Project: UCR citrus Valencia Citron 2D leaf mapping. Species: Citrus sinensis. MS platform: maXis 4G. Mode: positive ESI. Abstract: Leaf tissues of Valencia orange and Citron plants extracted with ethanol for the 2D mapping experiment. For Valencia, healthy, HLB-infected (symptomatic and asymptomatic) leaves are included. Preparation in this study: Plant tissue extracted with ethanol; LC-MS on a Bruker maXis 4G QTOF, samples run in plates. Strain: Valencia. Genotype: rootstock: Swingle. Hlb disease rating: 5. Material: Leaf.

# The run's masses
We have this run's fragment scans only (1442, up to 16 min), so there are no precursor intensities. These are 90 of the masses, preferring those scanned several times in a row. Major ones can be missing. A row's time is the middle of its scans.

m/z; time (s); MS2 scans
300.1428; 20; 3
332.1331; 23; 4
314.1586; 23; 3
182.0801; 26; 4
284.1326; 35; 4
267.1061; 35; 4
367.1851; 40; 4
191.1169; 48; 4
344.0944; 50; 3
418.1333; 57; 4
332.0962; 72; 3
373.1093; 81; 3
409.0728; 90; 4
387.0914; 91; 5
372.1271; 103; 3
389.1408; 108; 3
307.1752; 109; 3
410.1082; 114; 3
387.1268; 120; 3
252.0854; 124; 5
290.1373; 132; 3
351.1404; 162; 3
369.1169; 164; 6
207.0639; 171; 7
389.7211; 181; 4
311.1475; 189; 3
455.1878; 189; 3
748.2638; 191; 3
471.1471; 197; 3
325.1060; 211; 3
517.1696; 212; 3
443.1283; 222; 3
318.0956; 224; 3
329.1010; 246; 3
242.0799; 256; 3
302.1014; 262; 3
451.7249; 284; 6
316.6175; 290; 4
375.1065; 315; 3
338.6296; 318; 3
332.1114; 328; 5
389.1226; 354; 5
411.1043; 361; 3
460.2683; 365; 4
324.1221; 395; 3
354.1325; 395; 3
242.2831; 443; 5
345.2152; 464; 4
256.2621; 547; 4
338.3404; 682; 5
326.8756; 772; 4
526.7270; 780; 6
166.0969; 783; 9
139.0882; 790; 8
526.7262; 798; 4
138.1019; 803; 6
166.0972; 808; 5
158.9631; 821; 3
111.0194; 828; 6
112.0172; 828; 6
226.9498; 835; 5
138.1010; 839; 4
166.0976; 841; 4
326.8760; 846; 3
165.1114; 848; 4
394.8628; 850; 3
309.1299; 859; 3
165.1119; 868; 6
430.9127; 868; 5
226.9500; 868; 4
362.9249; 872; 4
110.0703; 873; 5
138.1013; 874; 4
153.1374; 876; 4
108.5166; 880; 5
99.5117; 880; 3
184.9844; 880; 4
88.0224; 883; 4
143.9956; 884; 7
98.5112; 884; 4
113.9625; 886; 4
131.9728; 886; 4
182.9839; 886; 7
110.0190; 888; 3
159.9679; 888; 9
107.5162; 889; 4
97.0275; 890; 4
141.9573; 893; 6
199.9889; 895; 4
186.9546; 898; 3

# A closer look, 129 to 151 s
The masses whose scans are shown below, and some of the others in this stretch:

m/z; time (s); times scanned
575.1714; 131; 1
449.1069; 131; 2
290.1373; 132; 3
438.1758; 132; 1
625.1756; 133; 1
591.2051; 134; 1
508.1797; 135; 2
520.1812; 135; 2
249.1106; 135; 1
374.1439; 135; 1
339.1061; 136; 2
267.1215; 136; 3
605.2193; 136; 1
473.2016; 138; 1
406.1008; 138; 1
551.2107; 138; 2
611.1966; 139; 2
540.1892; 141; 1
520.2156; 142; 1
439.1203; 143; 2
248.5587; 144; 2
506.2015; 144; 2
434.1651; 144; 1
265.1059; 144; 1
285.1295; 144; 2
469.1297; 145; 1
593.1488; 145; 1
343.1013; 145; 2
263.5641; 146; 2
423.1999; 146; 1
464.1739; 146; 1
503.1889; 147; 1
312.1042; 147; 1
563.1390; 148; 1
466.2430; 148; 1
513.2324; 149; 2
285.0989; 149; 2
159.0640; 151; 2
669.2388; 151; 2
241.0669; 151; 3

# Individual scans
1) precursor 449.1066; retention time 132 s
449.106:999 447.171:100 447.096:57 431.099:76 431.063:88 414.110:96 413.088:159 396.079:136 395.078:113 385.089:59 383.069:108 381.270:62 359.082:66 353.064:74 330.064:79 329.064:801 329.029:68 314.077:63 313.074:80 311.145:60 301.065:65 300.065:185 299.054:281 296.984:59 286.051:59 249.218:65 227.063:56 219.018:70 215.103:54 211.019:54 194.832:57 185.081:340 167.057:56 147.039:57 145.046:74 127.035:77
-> Ion formula C21H21O11+; adduct and structure open. (p = 1.00). Likely class: Flavonoids.
Annotated peaks:
- 185.081 C9H13O4+
- 299.054 C16H11O6+
- 329.029 C16H9O8+
- 329.064 C17H13O7+
- 353.064 C19H13O7+
- 385.089 C20H17O8+
- 395.078 C21H15O8+
- 413.088 C21H17O9+
- 431.099 C21H19O10+
- 449.106 precursor

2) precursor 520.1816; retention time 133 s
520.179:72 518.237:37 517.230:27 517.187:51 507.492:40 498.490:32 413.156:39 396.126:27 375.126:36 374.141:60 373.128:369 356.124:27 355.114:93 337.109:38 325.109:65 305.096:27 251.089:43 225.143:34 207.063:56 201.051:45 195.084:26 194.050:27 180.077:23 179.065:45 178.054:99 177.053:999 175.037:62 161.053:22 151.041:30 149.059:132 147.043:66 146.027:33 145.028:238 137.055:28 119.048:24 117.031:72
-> Ion formula C25H30NO11+; adduct and structure open. (p = 0.97). Likely class: Carboxylic acids and derivatives.
Annotated peaks:
- 145.028 C9H5O2+
- 147.043 C9H7O2+
- 149.059 C9H9O2+
- 175.037 C10H7O3+
- 177.053 C10H9O3+
- 207.063 C11H11O4+
- 251.089 C13H15O5+
- 355.114 C20H19O6+
- 373.128 C20H21O7+
- 374.141 C16H24NO9+
- 520.179 precursor

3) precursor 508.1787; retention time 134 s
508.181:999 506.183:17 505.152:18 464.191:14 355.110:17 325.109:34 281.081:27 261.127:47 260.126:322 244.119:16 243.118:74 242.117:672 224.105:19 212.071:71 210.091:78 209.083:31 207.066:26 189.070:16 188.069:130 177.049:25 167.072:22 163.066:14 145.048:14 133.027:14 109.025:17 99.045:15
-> Likely formula C24H29NO11 ([M+H]+, ion C24H30NO11+). (p = 0.90). Likely class: Quinolines and derivatives.
Annotated peaks:
- 188.069 C11H10NO2+
- 210.091 C14H12NO+
- 212.071 C13H10NO2+
- 242.117 C15H16NO2+
- 260.126 C15H18NO3+
- 281.081 C17H13O4+
- 325.109 C12H21O10+
- 508.181 precursor

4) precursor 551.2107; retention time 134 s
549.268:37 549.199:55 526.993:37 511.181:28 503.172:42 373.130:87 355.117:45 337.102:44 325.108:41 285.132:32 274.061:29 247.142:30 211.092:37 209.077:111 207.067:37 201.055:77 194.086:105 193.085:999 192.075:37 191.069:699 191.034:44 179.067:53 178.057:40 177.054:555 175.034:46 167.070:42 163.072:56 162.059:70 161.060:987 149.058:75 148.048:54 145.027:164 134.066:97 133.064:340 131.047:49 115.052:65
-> Level 3: related to the [M+H-H2O]+ ion of a known compound, COc1ccc(C(OC2OC(CO)C(O)C(O)C2O)C(CO)Oc2ccc(C=CCO)cc2OC)cc1O, with +CH2O (+30.0106 Da). That gives C27H35O12+. The scaffold is a hypothesis.
Annotated peaks:
- 115.052 C9H7+
- 131.047 C9H7O+
- 133.064 C9H9O+
- 149.058 C9H9O2+
- 161.060 C10H9O2+
- 167.070 C9H11O3+
- 177.054 C10H9O3+
- 191.069 C11H11O3+
- 193.085 C11H13O3+

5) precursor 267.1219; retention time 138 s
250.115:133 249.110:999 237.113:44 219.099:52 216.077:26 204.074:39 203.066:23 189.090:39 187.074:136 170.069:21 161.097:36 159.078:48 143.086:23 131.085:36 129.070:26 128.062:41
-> Likely formula C14H18O5 ([M+H]+, ion C14H19O5+). (p = 0.94).
Annotated peaks:
- 187.074 C12H11O2+
- 219.099 C13H15O3+
- 237.113 C13H17O4+
- 249.110 C14H17O4+

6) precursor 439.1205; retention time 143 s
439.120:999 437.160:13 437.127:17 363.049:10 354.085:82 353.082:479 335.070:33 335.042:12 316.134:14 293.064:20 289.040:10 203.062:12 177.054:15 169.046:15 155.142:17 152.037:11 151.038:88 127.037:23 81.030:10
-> Likely formula C18H24O11 ([M+Na]+, ion C18H24NaO11+). (p = 0.93). Likely class: Tannins.
Annotated peaks:
- 127.037 C4H8NaO3+
- 151.038 C8H7O3+
- 335.070 C14H16NaO8+
- 439.120 precursor
Structure candidates for C18H24O11 [M+Na]+, most likely first:
- COc1cc(C(=O)OCC2OC(OC(C)(C)C(=O)O)C(O)C(O)C2O)ccc1O (in silico) 22%
- something else 78%

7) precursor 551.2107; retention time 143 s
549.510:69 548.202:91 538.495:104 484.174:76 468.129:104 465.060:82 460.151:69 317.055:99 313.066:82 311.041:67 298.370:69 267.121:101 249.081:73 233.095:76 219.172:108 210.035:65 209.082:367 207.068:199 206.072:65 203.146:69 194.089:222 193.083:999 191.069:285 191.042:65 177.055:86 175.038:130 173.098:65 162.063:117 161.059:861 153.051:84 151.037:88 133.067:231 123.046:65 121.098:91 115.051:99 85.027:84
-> Ion formula C27H35O12+; adduct and structure open. (p = 0.95).
Annotated peaks:
- 85.027 C4H5O2+
- 161.059 C10H9O2+
- 175.038 C10H7O3+
- 177.055 C10H9O3+
- 191.069 C11H11O3+
- 193.083 C11H13O3+
- 219.172 C15H23O+
- 233.095 C17H13O+
- 267.121 C14H19O5+

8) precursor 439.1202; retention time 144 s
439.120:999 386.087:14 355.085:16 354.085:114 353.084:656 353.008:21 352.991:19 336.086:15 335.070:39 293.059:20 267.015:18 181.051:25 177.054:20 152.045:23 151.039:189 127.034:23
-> Likely formula C18H24O11 ([M+Na]+, ion C18H24NaO11+). (p = 0.93). Likely class: Tannins.
Annotated peaks:
- 151.039 C8H7O3+
- 335.070 C14H16NaO8+
Structure candidates for C18H24O11 [M+Na]+, most likely first:
- COc1cc(C(=O)OCC2OC(OC(C)(C)C(=O)O)C(O)C(O)C2O)ccc1O (in silico) 22%
- something else 78%

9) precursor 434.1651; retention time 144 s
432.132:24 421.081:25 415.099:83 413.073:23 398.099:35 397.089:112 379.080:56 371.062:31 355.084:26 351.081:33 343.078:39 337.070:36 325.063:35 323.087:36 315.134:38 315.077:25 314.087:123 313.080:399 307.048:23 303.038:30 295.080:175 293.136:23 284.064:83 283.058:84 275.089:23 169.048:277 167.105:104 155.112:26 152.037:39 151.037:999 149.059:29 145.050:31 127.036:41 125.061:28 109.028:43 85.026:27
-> Elutes with scan 6, and the two masses fit one molecule, C18H24O11, as [M+Na]+ there and [M+NH4]+ here. So this ion is probably C18H28NO11+.
Annotated peaks:
- 109.028 C6H5O2+
- 151.037 C8H7O3+
- 167.105 C10H15O2+
- 169.048 C8H9O4+
- 314.087 C13H16NO8+

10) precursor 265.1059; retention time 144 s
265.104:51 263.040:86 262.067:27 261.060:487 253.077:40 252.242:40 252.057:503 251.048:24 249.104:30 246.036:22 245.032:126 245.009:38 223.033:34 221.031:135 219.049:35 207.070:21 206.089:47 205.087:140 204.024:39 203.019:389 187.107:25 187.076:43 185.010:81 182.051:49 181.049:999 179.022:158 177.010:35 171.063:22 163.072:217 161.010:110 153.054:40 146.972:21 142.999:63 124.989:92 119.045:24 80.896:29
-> Reads as metal adduct ion. (p = 0.57)

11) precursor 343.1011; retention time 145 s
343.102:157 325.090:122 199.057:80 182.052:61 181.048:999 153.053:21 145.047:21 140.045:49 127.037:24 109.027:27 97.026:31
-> Ion formula C15H19O9+; adduct and structure open. (p = 1.00). Likely class: Tannins.
Annotated peaks:
- 181.048 C9H9O4+
- 199.057 C9H11O5+
- 325.090 C15H17O8+
- 343.102 precursor

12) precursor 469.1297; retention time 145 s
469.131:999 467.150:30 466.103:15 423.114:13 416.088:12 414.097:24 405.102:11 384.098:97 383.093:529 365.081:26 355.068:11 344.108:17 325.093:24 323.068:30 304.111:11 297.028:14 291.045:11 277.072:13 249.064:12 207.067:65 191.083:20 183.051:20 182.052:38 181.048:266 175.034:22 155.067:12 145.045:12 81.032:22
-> [M+Na]+ of C19H26O12; probably COc1cc(C(=O)OCC2OC(OC(C)(C)C(=O)O)C(O)C(O)C2O)cc(OC)c1O or a near isomer. (p = 0.75). Likely class: Tannins.
Annotated peaks:
- 175.034 C8H8NaO3+
- 325.093 C15H17O8+
- 365.081 C15H18NaO9+
- 469.131 precursor

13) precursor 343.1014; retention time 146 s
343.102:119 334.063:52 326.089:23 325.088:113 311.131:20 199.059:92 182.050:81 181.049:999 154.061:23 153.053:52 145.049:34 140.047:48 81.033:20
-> [M+H-H2O]+ of C15H20O10; a weak lead is COc1cc(C(=O)OCC2OC(O)C(O)C(O)C2O)cc(OC)c1O or something close to it. (p = 0.59).
Annotated peaks:
- 153.053 C8H9O3+
- 181.049 C9H9O4+
- 199.059 C9H11O5+
- 325.088 C15H17O8+
- 343.102 precursor

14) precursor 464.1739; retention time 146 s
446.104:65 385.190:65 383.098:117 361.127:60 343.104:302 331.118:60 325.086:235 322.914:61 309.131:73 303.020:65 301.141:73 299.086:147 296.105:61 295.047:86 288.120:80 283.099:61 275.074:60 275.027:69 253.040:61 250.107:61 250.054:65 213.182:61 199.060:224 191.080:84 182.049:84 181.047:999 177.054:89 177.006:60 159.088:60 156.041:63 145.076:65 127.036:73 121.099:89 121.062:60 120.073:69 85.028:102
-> Elutes with scan 12, and the two masses fit one molecule, C19H26O12, as [M+Na]+ there and [M+NH4]+ here. So this ion is probably C19H30NO12+.
Annotated peaks:
- 85.028 C4H5O2+
- 177.054 C10H9O3+
- 181.047 C9H9O4+
- 199.060 C9H11O5+
- 250.054 C8H12NO8+
- 250.107 C13H16NO4+
- 275.074 C11H15O8+
- 283.099 C10H19O9+
- 288.120 C16H18NO4+
- 301.141 C18H21O4+
- 309.131 C16H21O6+
- 331.118 C18H19O6+
- 383.098 C17H19O10+

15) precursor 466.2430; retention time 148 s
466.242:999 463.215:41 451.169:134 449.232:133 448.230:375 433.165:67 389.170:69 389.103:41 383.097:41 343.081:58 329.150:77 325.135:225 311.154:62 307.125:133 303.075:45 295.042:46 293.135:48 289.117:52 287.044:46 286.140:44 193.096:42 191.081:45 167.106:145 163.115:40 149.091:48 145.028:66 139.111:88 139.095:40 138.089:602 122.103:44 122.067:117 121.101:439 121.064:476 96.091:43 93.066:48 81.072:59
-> Likely formula C24H35NO8 ([M+H]+, ion C24H36NO8+). (p = 0.90).
Annotated peaks:
- 121.064 C8H9O+
- 121.101 C9H13+
- 138.089 C8H12NO+
- 139.111 C9H15O+
- 145.028 C9H5O2+
- 167.106 C10H15O2+
- 286.140 C17H20NO3+
- 293.135 C16H21O5+
- 295.042 C13H11O8+
- 448.230 C24H34NO7+
- 466.242 precursor

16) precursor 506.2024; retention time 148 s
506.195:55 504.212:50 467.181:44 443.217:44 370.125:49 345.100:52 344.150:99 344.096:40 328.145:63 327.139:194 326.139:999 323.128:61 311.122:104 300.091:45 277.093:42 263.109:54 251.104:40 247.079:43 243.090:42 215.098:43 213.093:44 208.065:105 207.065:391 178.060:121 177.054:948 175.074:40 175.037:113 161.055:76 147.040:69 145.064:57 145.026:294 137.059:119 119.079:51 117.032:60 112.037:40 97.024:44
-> Tentative composition C25H32NO10+. (p = 0.82).
Annotated peaks:
- 117.032 C8H5O+
- 137.059 C8H9O2+
- 145.026 C9H5O2+
- 145.064 C10H9O+
- 175.037 C10H7O3+
- 175.074 C11H11O2+
- 177.054 C10H9O3+
- 207.065 C11H11O4+
- 247.079 C10H15O7+
- 251.104 C17H15O2+
- 263.109 C11H19O7+
- 300.091 C9H18NO10+
- 326.139 C19H20NO4+
- 344.096 C14H18NO9+
- 344.150 C19H22NO5+
- 370.125 C20H20NO6+
- 506.195 precursor

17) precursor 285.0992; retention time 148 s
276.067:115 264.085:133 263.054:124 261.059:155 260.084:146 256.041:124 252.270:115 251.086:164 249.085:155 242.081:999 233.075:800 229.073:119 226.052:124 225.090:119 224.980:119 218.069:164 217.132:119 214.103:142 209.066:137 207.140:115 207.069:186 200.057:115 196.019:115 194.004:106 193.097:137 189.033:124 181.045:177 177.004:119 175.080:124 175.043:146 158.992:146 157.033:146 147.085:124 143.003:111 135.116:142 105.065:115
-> By mass alone: 135.116 C10H15+, 105.065 C3H9N2O2+. No confident formula. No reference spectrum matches.

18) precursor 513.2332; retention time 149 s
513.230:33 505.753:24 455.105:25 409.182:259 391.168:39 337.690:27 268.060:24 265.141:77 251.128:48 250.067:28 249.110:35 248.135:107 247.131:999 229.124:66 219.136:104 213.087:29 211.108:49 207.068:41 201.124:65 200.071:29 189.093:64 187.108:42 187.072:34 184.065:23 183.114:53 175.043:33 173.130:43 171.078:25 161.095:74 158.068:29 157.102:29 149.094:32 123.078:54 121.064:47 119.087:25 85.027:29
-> Likely formula C25H36O11 ([M+H]+, ion C25H37O11+). (p = 0.80).
Annotated peaks:
- 121.064 C8H9O+
- 123.078 C8H11O+
- 161.095 C11H13O+
- 173.130 C13H17+
- 183.114 C14H15+
- 219.136 C14H19O2+
- 247.131 C15H19O3+
- 251.128 C14H19O4+
- 265.141 C15H21O4+
- 409.182 C21H29O8+
- 513.230 precursor

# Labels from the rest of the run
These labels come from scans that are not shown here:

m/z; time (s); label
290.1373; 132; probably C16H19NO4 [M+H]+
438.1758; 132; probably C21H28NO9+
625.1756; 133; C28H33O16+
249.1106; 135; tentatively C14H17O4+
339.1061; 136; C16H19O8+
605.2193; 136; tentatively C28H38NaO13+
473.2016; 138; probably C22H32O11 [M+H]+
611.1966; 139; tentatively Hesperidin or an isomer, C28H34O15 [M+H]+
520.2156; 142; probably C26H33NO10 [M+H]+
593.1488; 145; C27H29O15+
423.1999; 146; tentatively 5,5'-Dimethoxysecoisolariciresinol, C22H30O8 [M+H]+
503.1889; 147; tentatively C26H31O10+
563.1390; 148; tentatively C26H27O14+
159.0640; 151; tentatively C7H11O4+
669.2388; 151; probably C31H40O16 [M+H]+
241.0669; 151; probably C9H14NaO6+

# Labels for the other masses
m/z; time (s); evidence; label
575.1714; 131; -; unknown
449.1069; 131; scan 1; C21H21O11+
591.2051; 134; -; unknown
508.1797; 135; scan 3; probably C24H29NO11 [M+H]+
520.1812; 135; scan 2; C25H30NO11+
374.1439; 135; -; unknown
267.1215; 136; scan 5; probably C14H18O5 [M+H]+
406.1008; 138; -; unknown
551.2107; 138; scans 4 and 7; C27H35O12+
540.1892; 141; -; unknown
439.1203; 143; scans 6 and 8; probably C18H24O11 [M+Na]+
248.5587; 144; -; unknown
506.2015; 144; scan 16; tentatively C25H32NO10+
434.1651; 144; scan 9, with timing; probably [M+NH4]+ of the molecule that gives 439.1203 (C18H24O11)
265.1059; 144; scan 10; probably a metal adduct ion
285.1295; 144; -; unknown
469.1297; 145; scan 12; likely COc1cc(C(=O)OCC2OC(OC(C)(C)C(=O)O)C(O)C(O)C2O)cc(OC)c1O or an isomer, C19H26O12 [M+Na]+
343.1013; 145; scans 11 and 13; tentatively COc1cc(C(=O)OCC2OC(O)C(O)C(O)C2O)cc(OC)c1O or an isomer, C15H20O10 [M+H-H2O]+
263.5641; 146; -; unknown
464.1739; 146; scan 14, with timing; probably [M+NH4]+ of the molecule that gives 469.1297 (C19H26O12)
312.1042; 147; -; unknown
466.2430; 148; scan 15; probably C24H35NO8 [M+H]+
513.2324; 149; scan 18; probably C25H36O11 [M+H]+
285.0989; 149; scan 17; unknown

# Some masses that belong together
- At 143 s, 2 masses probably come from one molecule, C18H24O11: 439.1203 [M+Na]+ and 434.1651 [M+NH4]+.
- At 145 s, 2 masses probably come from one molecule, likely COc1cc(C(=O)OCC2OC(OC(C)(C)C(=O)O)C(O)C(O)C2O)cc(OC)c1O or an isomer (C19H26O12): 469.1297 [M+Na]+ and 464.1739 [M+NH4]+.